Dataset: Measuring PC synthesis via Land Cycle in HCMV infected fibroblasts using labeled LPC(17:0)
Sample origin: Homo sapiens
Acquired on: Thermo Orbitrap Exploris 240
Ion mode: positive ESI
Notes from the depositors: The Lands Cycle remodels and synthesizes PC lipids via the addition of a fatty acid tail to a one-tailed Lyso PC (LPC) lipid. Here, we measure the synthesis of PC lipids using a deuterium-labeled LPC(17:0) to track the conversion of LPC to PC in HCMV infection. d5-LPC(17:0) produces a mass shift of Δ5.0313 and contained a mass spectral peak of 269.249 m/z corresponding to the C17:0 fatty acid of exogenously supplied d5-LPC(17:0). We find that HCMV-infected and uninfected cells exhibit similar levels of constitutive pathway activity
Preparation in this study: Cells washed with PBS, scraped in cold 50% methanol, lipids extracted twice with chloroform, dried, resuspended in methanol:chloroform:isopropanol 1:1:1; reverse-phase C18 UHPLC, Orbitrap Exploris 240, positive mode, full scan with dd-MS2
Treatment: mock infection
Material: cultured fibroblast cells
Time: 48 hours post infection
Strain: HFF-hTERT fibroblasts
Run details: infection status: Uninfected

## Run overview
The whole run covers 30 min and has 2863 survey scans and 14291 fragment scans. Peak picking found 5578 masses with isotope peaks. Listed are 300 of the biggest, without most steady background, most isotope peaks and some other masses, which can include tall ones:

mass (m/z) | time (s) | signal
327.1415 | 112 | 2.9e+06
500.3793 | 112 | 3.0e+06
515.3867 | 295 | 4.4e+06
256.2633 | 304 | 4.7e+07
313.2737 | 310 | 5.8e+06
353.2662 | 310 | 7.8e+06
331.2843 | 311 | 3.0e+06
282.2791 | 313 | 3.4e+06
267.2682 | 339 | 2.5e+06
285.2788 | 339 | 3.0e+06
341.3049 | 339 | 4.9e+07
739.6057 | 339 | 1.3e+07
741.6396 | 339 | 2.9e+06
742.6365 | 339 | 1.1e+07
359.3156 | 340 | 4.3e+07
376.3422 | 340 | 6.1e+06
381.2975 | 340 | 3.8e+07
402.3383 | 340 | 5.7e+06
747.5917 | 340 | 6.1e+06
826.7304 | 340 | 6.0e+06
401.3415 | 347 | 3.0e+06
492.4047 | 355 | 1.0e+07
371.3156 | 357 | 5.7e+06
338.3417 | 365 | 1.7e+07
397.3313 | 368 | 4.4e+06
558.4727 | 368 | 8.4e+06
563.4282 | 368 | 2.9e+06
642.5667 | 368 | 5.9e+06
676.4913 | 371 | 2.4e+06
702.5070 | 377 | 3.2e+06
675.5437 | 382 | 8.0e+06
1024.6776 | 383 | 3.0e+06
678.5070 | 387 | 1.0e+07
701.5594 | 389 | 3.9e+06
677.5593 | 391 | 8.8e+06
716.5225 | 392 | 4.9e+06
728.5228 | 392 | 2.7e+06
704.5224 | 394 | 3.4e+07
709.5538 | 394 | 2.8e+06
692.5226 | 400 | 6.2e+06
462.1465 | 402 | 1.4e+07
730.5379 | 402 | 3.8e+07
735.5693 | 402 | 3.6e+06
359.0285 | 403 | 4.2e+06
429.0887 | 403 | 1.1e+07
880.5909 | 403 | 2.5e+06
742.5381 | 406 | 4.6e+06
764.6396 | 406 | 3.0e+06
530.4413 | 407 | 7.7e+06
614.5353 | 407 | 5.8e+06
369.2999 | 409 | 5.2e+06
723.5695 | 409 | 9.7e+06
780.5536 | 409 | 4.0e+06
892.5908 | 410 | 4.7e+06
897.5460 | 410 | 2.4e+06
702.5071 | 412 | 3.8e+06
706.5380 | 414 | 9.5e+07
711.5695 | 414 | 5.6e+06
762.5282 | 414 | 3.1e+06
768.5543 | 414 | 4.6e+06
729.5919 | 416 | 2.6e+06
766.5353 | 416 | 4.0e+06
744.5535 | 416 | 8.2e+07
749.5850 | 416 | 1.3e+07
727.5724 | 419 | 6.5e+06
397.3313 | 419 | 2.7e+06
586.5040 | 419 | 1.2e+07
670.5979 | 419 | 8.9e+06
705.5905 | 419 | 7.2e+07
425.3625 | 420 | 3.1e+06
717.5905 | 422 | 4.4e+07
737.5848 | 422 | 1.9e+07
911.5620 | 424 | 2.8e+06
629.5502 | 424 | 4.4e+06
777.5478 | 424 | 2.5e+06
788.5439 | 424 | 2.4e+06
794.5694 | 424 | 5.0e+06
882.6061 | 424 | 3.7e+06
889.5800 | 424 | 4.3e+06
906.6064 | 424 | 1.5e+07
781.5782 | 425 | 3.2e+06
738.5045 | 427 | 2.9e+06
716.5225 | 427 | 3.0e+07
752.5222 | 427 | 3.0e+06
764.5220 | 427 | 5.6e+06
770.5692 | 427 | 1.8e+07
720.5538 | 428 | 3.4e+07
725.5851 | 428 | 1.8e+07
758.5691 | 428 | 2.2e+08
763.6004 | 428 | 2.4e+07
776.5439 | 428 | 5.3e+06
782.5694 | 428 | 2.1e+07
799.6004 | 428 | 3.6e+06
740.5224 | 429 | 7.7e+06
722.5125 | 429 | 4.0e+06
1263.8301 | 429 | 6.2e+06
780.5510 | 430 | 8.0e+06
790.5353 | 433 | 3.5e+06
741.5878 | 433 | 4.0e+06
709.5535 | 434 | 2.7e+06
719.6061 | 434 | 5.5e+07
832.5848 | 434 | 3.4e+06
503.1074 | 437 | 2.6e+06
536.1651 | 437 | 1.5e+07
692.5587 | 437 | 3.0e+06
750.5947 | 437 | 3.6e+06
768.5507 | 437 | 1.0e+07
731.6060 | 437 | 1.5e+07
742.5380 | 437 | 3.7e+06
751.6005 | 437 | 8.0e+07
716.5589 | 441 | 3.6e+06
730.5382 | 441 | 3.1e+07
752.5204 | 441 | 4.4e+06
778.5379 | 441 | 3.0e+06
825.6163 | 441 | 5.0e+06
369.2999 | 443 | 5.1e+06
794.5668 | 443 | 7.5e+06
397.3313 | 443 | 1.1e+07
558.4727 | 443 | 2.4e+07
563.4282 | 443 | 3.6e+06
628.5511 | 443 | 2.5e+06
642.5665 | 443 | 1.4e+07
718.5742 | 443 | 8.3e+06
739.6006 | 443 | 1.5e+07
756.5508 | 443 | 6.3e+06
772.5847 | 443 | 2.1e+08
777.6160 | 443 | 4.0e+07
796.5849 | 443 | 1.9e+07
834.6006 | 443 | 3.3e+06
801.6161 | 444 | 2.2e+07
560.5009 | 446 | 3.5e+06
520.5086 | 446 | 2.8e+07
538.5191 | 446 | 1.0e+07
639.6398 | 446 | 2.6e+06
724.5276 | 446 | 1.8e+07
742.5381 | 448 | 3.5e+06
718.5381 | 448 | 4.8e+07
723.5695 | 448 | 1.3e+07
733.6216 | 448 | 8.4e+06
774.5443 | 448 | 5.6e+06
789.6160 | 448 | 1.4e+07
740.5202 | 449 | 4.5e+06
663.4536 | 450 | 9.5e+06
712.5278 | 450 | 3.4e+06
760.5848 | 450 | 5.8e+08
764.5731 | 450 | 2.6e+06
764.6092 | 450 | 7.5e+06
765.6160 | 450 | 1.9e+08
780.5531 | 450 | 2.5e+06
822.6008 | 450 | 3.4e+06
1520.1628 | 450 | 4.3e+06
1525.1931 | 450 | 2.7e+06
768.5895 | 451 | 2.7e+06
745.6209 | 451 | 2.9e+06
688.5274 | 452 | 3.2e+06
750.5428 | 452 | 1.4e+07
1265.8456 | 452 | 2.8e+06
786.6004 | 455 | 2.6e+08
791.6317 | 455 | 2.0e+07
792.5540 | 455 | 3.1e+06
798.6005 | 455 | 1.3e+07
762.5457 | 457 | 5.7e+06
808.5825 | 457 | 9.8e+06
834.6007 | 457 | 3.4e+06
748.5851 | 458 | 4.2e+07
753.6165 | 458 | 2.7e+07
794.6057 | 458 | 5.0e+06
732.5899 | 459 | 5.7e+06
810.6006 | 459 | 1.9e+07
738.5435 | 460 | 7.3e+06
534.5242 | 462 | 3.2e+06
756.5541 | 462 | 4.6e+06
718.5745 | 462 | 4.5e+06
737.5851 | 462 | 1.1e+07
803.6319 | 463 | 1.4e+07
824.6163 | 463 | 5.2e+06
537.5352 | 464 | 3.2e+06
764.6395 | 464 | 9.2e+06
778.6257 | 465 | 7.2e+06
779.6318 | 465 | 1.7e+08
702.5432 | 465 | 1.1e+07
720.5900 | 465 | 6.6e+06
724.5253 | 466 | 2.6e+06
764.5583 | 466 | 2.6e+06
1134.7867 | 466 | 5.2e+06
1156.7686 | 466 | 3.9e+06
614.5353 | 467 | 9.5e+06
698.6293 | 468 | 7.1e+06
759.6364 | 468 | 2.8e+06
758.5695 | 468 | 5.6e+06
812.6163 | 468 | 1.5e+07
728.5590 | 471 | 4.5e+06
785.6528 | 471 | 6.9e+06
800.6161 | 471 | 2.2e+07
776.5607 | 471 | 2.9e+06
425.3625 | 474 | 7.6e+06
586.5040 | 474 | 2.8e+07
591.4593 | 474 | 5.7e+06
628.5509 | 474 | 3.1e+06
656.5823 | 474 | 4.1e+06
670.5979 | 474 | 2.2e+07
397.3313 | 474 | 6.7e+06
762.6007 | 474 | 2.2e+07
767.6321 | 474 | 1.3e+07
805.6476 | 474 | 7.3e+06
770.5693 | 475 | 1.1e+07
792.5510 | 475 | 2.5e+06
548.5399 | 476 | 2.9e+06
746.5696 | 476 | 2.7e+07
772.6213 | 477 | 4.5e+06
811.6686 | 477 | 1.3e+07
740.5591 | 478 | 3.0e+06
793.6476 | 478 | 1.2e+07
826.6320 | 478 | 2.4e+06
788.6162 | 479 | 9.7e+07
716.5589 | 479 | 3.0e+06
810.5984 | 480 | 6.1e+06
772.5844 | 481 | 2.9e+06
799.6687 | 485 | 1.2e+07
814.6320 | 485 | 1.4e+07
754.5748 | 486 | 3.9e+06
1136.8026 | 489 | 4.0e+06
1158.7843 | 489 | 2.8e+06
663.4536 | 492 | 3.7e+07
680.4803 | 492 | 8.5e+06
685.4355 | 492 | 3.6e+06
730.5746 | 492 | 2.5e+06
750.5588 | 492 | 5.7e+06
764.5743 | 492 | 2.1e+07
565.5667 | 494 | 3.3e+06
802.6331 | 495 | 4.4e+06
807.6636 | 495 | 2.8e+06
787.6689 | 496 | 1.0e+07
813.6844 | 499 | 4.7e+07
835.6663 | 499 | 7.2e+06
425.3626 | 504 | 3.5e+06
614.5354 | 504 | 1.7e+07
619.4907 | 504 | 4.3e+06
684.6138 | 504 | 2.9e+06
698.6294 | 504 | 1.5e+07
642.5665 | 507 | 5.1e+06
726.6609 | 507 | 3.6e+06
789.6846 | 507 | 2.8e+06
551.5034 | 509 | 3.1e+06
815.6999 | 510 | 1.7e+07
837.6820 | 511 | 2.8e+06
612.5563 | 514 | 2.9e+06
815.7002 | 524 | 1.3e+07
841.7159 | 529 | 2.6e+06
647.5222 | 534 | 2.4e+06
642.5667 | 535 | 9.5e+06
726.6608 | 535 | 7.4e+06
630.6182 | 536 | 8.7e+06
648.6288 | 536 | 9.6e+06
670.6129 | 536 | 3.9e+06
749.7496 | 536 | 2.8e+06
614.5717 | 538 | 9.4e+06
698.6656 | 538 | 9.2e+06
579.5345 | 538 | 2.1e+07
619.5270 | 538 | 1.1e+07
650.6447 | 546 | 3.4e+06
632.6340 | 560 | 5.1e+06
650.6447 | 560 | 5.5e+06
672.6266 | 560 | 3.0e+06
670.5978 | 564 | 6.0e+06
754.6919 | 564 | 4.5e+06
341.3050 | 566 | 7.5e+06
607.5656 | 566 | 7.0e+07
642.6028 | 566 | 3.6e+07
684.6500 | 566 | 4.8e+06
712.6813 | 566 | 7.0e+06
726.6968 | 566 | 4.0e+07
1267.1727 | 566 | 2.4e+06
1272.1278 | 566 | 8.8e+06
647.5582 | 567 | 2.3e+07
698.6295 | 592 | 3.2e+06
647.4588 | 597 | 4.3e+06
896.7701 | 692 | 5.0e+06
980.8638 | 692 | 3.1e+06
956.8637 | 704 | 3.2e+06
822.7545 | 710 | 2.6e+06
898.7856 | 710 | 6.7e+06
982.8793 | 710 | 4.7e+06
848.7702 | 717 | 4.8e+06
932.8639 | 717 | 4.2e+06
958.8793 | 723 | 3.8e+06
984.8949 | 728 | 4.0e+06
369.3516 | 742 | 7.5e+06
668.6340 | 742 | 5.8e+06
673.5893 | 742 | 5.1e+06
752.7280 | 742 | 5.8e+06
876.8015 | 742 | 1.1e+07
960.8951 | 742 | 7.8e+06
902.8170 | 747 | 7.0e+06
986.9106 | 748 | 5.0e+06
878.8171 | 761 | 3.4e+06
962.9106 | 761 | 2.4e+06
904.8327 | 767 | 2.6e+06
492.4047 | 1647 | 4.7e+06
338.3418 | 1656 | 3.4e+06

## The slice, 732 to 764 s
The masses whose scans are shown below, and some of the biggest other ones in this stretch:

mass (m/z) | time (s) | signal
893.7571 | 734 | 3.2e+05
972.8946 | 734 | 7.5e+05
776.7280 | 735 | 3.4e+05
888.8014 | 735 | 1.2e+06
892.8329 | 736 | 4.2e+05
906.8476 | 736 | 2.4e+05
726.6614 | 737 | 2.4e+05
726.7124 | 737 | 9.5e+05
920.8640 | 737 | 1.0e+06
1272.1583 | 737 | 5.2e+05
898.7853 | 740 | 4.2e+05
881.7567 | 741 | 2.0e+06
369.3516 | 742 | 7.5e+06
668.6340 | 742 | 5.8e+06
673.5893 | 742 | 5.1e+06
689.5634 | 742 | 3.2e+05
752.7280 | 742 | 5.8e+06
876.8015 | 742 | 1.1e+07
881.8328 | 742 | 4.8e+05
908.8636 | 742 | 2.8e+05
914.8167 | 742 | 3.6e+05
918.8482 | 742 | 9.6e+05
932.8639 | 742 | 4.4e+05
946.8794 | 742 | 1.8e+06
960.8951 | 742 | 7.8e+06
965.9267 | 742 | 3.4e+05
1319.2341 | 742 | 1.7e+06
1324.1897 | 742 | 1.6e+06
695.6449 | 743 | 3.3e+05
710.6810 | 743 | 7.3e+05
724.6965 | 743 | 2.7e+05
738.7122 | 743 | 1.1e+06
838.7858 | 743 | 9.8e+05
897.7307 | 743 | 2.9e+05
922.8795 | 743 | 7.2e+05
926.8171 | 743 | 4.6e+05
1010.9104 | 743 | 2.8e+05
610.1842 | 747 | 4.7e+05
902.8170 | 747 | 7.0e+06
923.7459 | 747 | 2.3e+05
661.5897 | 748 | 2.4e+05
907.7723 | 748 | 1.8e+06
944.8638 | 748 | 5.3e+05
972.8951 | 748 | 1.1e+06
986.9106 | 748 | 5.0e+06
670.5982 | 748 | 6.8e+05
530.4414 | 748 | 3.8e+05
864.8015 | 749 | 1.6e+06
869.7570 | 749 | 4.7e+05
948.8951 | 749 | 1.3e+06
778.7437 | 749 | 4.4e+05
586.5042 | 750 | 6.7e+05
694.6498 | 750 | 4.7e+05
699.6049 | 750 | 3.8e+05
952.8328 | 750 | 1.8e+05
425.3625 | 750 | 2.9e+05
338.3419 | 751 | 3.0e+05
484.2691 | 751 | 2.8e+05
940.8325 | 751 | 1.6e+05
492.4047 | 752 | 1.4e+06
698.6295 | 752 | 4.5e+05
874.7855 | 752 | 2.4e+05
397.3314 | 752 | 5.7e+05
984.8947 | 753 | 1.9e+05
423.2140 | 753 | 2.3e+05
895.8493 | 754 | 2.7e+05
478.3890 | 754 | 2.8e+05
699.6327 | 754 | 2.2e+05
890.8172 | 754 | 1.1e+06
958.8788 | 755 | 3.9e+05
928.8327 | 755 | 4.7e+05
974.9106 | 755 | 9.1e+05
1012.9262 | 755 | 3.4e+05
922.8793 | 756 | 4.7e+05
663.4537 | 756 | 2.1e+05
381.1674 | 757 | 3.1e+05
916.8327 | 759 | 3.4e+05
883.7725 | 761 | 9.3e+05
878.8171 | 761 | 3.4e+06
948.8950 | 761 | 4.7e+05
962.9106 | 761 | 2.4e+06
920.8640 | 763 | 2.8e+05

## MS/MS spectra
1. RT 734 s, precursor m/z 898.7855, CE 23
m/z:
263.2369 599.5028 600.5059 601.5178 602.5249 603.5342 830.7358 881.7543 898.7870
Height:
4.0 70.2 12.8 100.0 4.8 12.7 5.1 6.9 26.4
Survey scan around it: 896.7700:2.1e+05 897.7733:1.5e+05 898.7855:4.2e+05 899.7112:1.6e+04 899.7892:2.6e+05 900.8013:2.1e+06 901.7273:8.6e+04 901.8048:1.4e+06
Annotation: triacylglycerol; TG 54:5; C57H100O6; [M+NH4]+.
Peaks: 898.7870 C57H104NO6+ precursor | 603.5342 C39H71O4+ | 601.5178 C39H69O4+ | 599.5028 C39H67O4+ | 263.2369 C18H31O+

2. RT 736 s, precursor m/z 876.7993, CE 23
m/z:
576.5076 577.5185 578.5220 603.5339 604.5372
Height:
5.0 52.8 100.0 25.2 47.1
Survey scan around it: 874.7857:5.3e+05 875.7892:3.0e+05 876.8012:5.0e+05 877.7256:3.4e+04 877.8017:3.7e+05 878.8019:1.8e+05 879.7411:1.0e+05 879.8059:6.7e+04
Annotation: Lipid: TG 52:2 (C55H102O6, [M+NH4]+). Sum composition; the individual chains are not resolved.
Peaks: 603.5339 C39H71O4+ | 577.5185 C37H69O4+

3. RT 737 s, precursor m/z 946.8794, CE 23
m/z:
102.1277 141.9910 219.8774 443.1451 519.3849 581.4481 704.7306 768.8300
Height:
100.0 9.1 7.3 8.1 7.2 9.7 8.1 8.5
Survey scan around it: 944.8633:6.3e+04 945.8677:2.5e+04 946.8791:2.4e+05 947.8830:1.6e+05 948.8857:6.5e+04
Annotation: Composition C60H116NO6+; not identified further. Confidence 0.96.
Peaks: 768.8300 C54H106N+

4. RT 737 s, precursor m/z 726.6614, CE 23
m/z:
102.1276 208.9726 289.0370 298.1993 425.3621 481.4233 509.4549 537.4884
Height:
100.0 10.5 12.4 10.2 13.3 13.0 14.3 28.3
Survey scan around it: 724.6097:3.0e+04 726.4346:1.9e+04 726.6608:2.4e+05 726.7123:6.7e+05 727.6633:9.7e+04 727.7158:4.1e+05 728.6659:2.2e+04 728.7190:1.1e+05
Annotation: Composition C44H88NO6+; not identified further. Confidence 0.99. Class: Glycerolipids.
Peaks: 537.4884 C34H65O4+ | 509.4549 C32H61O4+ | 425.3621 C26H49O4+

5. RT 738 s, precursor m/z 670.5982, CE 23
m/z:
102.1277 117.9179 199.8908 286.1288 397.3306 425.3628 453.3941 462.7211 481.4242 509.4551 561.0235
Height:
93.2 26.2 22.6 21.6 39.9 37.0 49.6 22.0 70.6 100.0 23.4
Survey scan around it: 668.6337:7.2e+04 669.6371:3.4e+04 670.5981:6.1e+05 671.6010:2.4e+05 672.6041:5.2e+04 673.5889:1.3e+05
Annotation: Composition C40H80NO6+; not identified further. Confidence 0.99. Class: Glycerolipids.
Peaks: 509.4551 C32H61O4+ | 481.4242 C30H57O4+ | 453.3941 C28H53O4+ | 425.3628 C26H49O4+ | 397.3306 C24H45O4+

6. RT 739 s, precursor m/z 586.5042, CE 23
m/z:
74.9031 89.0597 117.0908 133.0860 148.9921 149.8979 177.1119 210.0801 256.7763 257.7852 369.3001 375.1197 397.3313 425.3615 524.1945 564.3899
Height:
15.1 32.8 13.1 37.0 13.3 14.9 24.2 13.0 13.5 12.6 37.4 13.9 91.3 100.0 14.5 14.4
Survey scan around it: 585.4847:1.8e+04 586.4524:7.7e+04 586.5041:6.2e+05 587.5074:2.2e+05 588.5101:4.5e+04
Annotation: Ion formula probably C34H68NO6+.
Peaks: 425.3615 C26H49O4+ | 397.3313 C24H45O4+ | 369.3001 C22H41O4+ | 117.0908 C6H13O2+

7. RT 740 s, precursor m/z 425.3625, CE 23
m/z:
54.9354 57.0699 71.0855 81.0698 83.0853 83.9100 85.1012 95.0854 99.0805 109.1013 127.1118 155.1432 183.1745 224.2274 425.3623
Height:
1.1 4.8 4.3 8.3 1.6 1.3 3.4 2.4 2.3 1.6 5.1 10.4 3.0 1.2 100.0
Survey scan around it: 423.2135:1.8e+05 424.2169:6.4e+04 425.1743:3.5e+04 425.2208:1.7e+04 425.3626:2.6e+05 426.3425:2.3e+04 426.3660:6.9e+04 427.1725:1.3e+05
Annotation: Composition C26H49O4+; not identified further. May be an in-source fragment. Confidence 1.00.
Peaks: 425.3623 C26H49O4+ precursor | 183.1745 C12H23O+ | 155.1432 C10H19O+ | 127.1118 C8H15O+ | 109.1013 C8H13+ | 99.0805 C6H11O+ | 95.0854 C7H11+ | 85.1012 C6H13+ | 83.0853 C6H11+ | 81.0698 C6H9+ | 71.0855 C5H11+ | 57.0699 C4H9+

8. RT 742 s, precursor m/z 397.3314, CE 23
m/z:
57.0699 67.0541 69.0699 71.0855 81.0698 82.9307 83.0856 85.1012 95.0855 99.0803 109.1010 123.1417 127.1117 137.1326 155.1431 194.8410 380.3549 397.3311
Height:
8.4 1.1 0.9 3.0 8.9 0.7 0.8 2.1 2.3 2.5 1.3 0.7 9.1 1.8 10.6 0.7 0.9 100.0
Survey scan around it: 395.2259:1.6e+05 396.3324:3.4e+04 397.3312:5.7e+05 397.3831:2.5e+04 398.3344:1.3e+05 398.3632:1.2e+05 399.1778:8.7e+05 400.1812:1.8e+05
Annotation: Composition C24H45O4+; not identified further. Confidence 0.99. Class: Fatty Acyls. May be an in-source fragment.
Peaks: 397.3311 C24H45O4+ precursor | 155.1431 C10H19O+ | 137.1326 C10H17+ | 127.1117 C8H15O+ | 109.1010 C8H13+ | 99.0803 C6H11O+ | 95.0855 C7H11+ | 85.1012 C6H13+ | 83.0856 C6H11+ | 81.0698 C6H9+ | 71.0855 C5H11+ | 69.0699 C5H9+ | 67.0541 C5H7+ | 57.0699 C4H9+

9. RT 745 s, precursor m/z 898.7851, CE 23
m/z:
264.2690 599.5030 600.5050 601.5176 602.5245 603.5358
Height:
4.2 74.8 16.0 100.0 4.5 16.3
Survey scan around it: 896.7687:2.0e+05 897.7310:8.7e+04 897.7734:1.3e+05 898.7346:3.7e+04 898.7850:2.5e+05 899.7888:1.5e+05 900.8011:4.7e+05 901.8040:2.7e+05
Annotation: Lipid: TG 54:5 (C57H100O6, [M+NH4]+). Sum composition; the individual chains are not resolved.
Peaks: 603.5358 C39H71O4+ | 601.5176 C39H69O4+ | 599.5030 C39H67O4+ | 264.2690 C18H34N+

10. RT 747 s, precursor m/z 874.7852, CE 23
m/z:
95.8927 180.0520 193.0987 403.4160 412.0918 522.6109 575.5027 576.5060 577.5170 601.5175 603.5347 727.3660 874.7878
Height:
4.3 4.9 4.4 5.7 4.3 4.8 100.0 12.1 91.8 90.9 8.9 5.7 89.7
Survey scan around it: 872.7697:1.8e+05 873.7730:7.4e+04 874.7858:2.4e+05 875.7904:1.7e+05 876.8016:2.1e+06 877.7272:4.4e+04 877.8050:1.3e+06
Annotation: triacylglycerol; TG 52:3; C55H100O6; [M+NH4]+.
Peaks: 874.7878 C55H104NO6+ precursor | 603.5347 C39H71O4+ | 601.5175 C39H69O4+ | 575.5027 C37H67O4+

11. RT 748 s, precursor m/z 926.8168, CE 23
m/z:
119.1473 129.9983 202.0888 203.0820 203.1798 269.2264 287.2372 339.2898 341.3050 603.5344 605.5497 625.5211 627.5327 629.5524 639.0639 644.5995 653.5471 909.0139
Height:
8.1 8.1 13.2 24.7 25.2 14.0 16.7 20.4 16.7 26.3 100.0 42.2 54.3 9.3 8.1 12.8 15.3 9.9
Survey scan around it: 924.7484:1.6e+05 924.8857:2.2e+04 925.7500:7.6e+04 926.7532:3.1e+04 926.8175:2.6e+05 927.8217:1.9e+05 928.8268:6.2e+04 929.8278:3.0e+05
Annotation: Lipid: TG 56:5 (C59H104O6, [M+NH4]+). Only the total of carbons and double bonds is known.
Peaks: 627.5327 C41H71O4+ | 605.5497 C39H73O4+ | 603.5344 C39H71O4+ | 341.3050 C21H41O3+ | 339.2898 C21H39O3+ | 287.2372 C20H31O+ | 269.2264 C20H29+ | 203.1798 C15H23+

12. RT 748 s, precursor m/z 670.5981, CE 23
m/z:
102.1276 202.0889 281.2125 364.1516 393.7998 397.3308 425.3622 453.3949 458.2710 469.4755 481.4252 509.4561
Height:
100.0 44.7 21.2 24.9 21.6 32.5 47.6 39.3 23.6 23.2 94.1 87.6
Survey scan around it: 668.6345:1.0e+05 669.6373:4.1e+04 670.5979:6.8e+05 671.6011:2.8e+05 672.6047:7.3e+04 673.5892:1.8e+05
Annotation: Composition C40H80NO6+; not identified further. Confidence 0.99. Class: Glycerolipids.
Peaks: 509.4561 C32H61O4+ | 481.4252 C30H57O4+ | 453.3949 C28H53O4+ | 425.3622 C26H49O4+ | 397.3308 C24H45O4+

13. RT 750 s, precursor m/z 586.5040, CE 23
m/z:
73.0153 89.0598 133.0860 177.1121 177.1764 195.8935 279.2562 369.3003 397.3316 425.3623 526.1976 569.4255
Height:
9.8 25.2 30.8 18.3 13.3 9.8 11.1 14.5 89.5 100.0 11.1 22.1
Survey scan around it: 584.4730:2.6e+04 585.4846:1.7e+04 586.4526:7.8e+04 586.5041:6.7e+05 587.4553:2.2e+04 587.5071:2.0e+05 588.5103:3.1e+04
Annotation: Ion formula probably C34H68NO6+.
Peaks: 425.3623 C26H49O4+ | 397.3316 C24H45O4+ | 369.3003 C22H41O4+

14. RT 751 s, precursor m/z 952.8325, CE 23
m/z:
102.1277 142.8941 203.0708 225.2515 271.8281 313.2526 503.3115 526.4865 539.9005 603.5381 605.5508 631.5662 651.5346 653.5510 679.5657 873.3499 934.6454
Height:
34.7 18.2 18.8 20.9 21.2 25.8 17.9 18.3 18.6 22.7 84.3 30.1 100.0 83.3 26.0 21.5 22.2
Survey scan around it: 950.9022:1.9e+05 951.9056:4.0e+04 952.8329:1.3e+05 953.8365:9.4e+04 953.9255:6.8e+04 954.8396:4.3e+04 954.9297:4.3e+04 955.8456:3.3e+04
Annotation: Composition C61H110NO6+; not identified further. Confidence 0.99. Class: Glycerolipids.
Peaks: 679.5657 C45H75O4+ | 653.5510 C43H73O4+ | 651.5346 C43H71O4+ | 631.5662 C41H75O4+ | 605.5508 C39H73O4+ | 603.5381 C42H69NO+• | 313.2526 C22H33O+ | 203.0708 C12H11O3+

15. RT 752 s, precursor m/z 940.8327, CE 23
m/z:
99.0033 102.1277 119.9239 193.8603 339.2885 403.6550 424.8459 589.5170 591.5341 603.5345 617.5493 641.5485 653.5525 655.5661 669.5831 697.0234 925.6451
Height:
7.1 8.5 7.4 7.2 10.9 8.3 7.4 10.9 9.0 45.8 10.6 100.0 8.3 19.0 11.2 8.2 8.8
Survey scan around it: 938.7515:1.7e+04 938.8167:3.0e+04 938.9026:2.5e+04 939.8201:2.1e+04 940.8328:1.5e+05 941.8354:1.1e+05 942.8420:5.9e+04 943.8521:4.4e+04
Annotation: [M+NH4]+ of TG 57:5, C60H106O6 (rule-based lipid annotation). Sum composition; the individual chains are not resolved.
Peaks: 669.5831 C44H77O4+ | 655.5661 C43H75O4+ | 641.5485 C42H73O4+ | 617.5493 C40H73O4+ | 603.5345 C39H71O4+ | 591.5341 C38H71O4+ | 339.2885 C21H39O3+ | 102.1277 C6H16N+

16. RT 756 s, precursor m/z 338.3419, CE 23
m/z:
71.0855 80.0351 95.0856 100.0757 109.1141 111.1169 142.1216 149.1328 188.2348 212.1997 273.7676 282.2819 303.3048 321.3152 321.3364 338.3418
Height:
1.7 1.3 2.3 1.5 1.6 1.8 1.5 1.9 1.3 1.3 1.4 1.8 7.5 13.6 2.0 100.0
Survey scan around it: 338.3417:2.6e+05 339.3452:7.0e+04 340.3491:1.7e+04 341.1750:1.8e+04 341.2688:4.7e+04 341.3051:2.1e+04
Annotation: A weak lead: FA 22:1 amide, C22H43NO, [M+H]+. Confidence 0.63.
Peaks: 338.3418 C22H44NO+ precursor | 321.3152 C22H41O+ | 303.3048 C22H39+ | 149.1328 C11H17+ | 142.1216 C8H16NO+ | 111.1169 C8H15+ | 100.0757 C5H10NO+ | 95.0856 C7H11+ | 71.0855 C5H11+

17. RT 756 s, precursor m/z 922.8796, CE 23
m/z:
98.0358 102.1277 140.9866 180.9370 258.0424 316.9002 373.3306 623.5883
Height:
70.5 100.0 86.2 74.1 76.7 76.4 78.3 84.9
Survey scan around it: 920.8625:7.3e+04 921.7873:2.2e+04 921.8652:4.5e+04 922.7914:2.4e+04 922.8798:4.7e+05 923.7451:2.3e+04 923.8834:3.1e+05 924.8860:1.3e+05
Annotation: Ion formula probably C58H116NO6+.

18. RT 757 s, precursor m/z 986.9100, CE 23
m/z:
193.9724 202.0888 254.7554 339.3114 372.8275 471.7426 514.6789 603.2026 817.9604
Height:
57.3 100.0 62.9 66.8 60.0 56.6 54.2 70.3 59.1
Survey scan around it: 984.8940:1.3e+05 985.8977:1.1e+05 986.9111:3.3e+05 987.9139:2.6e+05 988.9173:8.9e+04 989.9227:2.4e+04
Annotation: Ion formula probably C63H120NO6+. A better scan would help confirm this. Some main peaks are unassigned, so the spectrum may be mixed.

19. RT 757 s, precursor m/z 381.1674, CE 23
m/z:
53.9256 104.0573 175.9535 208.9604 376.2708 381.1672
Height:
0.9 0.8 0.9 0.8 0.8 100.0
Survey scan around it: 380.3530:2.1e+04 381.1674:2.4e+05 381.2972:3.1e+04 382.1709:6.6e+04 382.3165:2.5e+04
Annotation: Ion formula probably C21H26NaO5+. Another ion of the same compound would help confirm this.

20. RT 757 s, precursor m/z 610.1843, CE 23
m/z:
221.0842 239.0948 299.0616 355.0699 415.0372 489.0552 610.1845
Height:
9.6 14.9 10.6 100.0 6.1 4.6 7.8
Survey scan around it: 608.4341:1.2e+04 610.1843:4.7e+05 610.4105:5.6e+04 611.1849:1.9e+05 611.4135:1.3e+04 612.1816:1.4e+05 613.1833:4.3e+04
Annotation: Reads as siloxane background ion. Confidence 0.95.

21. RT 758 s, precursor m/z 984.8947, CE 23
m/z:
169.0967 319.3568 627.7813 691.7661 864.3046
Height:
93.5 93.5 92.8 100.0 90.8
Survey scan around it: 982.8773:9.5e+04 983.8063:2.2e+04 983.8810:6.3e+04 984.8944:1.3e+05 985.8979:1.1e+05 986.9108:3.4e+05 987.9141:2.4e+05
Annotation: Ion formula probably C63H118NO6+.

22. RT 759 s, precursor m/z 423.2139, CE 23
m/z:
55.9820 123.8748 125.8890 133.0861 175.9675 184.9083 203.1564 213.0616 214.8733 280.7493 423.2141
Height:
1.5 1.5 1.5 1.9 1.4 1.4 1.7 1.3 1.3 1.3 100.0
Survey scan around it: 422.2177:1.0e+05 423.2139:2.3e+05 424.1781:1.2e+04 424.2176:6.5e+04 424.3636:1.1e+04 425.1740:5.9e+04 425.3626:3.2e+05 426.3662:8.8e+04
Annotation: Ion formula probably C24H32NaO5+. Another ion of the same compound would help confirm this.

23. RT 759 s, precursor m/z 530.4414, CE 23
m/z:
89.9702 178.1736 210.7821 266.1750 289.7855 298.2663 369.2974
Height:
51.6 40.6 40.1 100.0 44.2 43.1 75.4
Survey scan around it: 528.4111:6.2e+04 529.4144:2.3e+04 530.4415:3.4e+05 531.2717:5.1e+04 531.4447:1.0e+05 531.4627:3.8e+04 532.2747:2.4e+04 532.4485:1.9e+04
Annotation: Composition C30H60NO6+; not identified further. A better scan would help confirm this. Some main peaks are unassigned, so the spectrum may be mixed.

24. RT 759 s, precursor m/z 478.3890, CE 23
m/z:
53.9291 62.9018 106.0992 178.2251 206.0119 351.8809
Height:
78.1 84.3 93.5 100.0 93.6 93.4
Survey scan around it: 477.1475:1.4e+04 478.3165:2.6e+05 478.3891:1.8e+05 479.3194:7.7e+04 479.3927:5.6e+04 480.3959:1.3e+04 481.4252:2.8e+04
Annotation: Ion formula probably C29H52NO4+. Some main peaks are unassigned, so the spectrum may be mixed. The spectrum may be mixed.

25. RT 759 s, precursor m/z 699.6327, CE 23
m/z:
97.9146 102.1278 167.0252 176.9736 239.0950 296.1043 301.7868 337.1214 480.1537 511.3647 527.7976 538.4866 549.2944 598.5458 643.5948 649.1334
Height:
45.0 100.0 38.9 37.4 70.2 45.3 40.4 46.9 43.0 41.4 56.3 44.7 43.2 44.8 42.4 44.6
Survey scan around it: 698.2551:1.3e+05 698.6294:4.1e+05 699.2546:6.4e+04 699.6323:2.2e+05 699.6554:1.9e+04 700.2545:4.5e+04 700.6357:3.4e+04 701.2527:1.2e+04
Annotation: Composition C42H84NO6+; not identified further. The selected precursor is its M+1 isotope peak.

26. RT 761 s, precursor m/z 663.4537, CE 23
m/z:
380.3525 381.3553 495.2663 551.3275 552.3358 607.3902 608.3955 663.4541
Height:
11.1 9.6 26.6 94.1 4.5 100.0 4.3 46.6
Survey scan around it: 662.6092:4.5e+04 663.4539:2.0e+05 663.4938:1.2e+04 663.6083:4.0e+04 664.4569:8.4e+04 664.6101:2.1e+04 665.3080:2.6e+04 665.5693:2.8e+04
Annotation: [M+H]+ of C42H63O4P, probably Tris(2,4-di-tert-butylphenyl)phosphate, CC(C)(C)c1ccc(OP(=O)(Oc2ccc(C(C)(C)C)cc2C(C)(C)C)Oc2ccc(C(C)(C)C)cc2C(C)(C)C)c(C(C)(C)C)c1. Confidence 0.78. Class: Organic phosphoric acids and derivatives.
Candidates for C42H63O4P [M+H]+, with the chance of each: Tris(2,4-di-tert-butylphenyl)phosphate, CC(C)(C)c1ccc(OP(=O)(Oc2ccc(C(C)(C)C)cc2C(C)(C)C)Oc2ccc(C(C)(C)C)cc2C(C)(C)C)c(C(C)(C)C)c1 (78%) | none of these (22%)
Peaks: 663.4541 C42H64O4P+ precursor | 607.3902 C38H56O4P+ | 551.3275 C34H48O4P+ | 495.2663 C30H40O4P+

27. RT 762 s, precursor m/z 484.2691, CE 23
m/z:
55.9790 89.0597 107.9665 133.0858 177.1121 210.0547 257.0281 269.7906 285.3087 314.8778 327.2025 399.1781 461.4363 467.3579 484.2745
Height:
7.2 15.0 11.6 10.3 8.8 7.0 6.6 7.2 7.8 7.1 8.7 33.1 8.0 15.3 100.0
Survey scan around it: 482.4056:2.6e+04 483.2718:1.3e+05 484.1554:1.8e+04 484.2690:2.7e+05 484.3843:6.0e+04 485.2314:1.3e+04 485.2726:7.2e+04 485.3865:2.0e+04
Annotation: No confident match or formula.

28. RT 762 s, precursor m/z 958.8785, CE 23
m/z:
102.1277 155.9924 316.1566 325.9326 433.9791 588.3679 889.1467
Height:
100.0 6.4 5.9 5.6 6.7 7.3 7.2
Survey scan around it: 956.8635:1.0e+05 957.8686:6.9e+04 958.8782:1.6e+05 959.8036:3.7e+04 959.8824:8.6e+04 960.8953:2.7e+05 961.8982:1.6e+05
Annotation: Ion formula probably C61H116NO6+. Confidence 0.63.

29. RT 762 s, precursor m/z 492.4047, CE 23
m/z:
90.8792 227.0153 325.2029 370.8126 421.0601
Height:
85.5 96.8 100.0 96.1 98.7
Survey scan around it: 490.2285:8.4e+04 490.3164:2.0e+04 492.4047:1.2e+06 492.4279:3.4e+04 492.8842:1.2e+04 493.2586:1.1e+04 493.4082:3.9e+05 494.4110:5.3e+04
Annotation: Ion formula probably C30H54NO4+. A better scan would help confirm this. Some main peaks are unassigned, so the spectrum may be mixed.

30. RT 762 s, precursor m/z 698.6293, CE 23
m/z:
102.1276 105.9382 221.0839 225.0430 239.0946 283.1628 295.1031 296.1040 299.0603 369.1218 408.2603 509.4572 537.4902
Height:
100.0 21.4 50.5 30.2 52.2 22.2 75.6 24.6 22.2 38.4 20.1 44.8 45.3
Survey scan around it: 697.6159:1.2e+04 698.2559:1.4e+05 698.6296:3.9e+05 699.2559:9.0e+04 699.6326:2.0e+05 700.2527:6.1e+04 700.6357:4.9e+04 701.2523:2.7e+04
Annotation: Composition C42H84NO6+; not identified further.

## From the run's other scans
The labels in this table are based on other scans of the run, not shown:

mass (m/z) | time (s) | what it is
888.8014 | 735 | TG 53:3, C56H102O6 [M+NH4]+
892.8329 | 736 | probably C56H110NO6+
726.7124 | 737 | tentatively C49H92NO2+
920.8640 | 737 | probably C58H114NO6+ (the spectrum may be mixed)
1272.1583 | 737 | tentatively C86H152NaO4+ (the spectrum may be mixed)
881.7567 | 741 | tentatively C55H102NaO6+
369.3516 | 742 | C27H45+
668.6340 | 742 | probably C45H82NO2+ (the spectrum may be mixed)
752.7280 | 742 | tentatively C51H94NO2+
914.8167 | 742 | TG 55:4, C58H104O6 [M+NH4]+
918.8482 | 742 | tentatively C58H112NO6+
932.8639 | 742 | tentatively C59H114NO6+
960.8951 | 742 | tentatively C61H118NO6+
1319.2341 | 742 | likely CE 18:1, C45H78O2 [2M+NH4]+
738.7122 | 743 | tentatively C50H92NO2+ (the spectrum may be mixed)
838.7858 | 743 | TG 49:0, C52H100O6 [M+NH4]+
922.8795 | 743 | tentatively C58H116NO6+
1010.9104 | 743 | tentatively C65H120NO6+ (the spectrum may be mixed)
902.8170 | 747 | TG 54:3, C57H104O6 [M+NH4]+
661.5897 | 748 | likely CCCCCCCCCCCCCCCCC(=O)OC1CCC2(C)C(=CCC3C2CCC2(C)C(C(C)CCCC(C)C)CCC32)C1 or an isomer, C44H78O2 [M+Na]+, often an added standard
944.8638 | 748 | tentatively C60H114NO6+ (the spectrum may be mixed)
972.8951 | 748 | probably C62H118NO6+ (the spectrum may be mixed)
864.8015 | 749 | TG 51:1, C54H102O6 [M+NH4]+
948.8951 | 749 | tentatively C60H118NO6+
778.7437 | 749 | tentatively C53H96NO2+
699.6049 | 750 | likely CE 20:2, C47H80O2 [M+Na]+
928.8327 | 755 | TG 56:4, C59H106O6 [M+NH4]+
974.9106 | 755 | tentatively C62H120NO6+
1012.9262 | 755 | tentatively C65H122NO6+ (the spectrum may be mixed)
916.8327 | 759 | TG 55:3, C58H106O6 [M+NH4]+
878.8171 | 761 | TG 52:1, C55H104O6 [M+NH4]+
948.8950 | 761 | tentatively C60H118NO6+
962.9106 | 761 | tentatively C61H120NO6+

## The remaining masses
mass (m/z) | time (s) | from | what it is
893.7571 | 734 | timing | probably [M+Na]+ of the molecule that gives 888.8014 (TG 53:3)
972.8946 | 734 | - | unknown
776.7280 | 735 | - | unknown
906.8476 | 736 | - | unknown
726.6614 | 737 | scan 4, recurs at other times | C44H88NO6+ (perhaps background, or a peak's tail)
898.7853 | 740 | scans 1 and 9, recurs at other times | TG 54:5, C57H100O6 [M+NH4]+ (perhaps background, or a peak's tail)
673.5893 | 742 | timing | probably [M+Na]+ of the molecule that gives 668.6340 (C45H78O2)
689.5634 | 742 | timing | probably [M+K]+ of the molecule that gives 668.6340 (C45H78O2)
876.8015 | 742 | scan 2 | TG 52:2, C55H102O6 [M+NH4]+
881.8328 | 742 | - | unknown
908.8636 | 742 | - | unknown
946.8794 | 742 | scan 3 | C60H116NO6+
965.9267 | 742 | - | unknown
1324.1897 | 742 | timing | probably [2M+Na]+ of the molecule that gives 1319.2341 (likely CE 18:1)
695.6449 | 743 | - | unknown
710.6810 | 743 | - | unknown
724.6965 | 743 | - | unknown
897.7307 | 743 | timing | probably [M+K]+ of the molecule that gives 876.8015 (TG 52:2)
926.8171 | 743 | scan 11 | TG 56:5, C59H104O6 [M+NH4]+
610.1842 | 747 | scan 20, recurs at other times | probably a siloxane background ion (perhaps background, or a peak's tail)
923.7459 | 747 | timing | probably [M+K]+ of the molecule that gives 902.8170 (TG 54:3)
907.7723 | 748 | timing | probably [M+Na]+ of the molecule that gives 902.8170 (TG 54:3)
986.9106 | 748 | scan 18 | tentatively C63H120NO6+ (the spectrum may be mixed)
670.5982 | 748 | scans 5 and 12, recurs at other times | C40H80NO6+ (perhaps background, or a peak's tail)
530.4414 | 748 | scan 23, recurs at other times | probably C30H60NO6+ (the spectrum may be mixed) (perhaps background, or a peak's tail)
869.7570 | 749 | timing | probably [M+Na]+ of the molecule that gives 864.8015 (TG 51:1)
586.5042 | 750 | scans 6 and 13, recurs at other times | tentatively C34H68NO6+ (perhaps background, or a peak's tail)
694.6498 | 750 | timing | probably [M+NH4]+ of the molecule that gives 699.6049 (likely CE 20:2)
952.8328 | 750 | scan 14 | C61H110NO6+
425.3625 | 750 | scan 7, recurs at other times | C26H49O4+ (perhaps background, or a peak's tail)
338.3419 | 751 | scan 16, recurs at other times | tentatively FA 22:1 amide, C22H43NO [M+H]+, usually a lab contaminant (perhaps background, or a peak's tail)
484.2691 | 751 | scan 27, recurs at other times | unknown (perhaps background, or a peak's tail)
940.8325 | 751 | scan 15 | TG 57:5, C60H106O6 [M+NH4]+
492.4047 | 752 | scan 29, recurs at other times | tentatively C30H54NO4+ (the spectrum may be mixed) (perhaps background, or a peak's tail)
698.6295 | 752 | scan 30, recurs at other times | probably C42H84NO6+ (perhaps background, or a peak's tail)
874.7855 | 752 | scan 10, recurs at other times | TG 52:3, C55H100O6 [M+NH4]+ (perhaps background, or a peak's tail)
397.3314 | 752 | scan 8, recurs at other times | C24H45O4+ (perhaps background, or a peak's tail)
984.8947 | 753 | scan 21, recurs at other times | tentatively C63H118NO6+ (perhaps background, or a peak's tail)
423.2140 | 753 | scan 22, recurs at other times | tentatively C24H32NaO5+ (perhaps background, or a peak's tail)
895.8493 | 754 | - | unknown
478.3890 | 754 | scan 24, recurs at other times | tentatively C29H52NO4+ (the spectrum may be mixed) (perhaps background, or a peak's tail)
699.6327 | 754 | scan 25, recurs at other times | perhaps an isotope peak of C42H84NO6+ (perhaps background, or a peak's tail)
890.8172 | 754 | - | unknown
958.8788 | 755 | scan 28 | tentatively C61H116NO6+
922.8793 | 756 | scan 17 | tentatively C58H116NO6+
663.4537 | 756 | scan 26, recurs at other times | likely Tris(2,4-di-tert-butylphenyl)phosphate, C42H63O4P [M+H]+, usually a lab contaminant (perhaps background, or a peak's tail)
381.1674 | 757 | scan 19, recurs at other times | tentatively C21H26NaO5+ (perhaps background, or a peak's tail)
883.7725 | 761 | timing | probably [M+Na]+ of the molecule that gives 878.8171 (TG 52:1)
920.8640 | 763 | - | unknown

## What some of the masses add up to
- At 735 s, 2 masses probably come from one molecule, TG 53:3 (C56H102O6): 888.8014 [M+NH4]+ and 893.7571 [M+Na]+.
- At 742 s, 2 masses probably come from one molecule, TG 52:2 (C55H102O6): 876.8015 [M+NH4]+ and 897.7307 [M+K]+.
- At 742 s, 2 masses probably come from one molecule, likely CE 18:1 (C45H78O2): 1319.2341 [2M+NH4]+ and 1324.1897 [2M+Na]+.
- At 742 s, 3 masses probably come from one molecule, C45H78O2: 668.6340 [M+NH4]+, 673.5893 [M+Na]+ and 689.5634 [M+K]+.
- At 747 s, 3 masses probably come from one molecule, TG 54:3 (C57H104O6): 902.8170 [M+NH4]+, 907.7723 [M+Na]+ and 923.7459 [M+K]+.
- At 749 s, 2 masses probably come from one molecule, TG 51:1 (C54H102O6): 864.8015 [M+NH4]+ and 869.7570 [M+Na]+.
- At 750 s, 2 masses probably come from one molecule, likely CE 20:2 (C47H80O2): 699.6049 [M+Na]+ and 694.6498 [M+NH4]+.
- At 761 s, 2 masses probably come from one molecule, TG 52:1 (C55H104O6): 878.8171 [M+NH4]+ and 883.7725 [M+Na]+.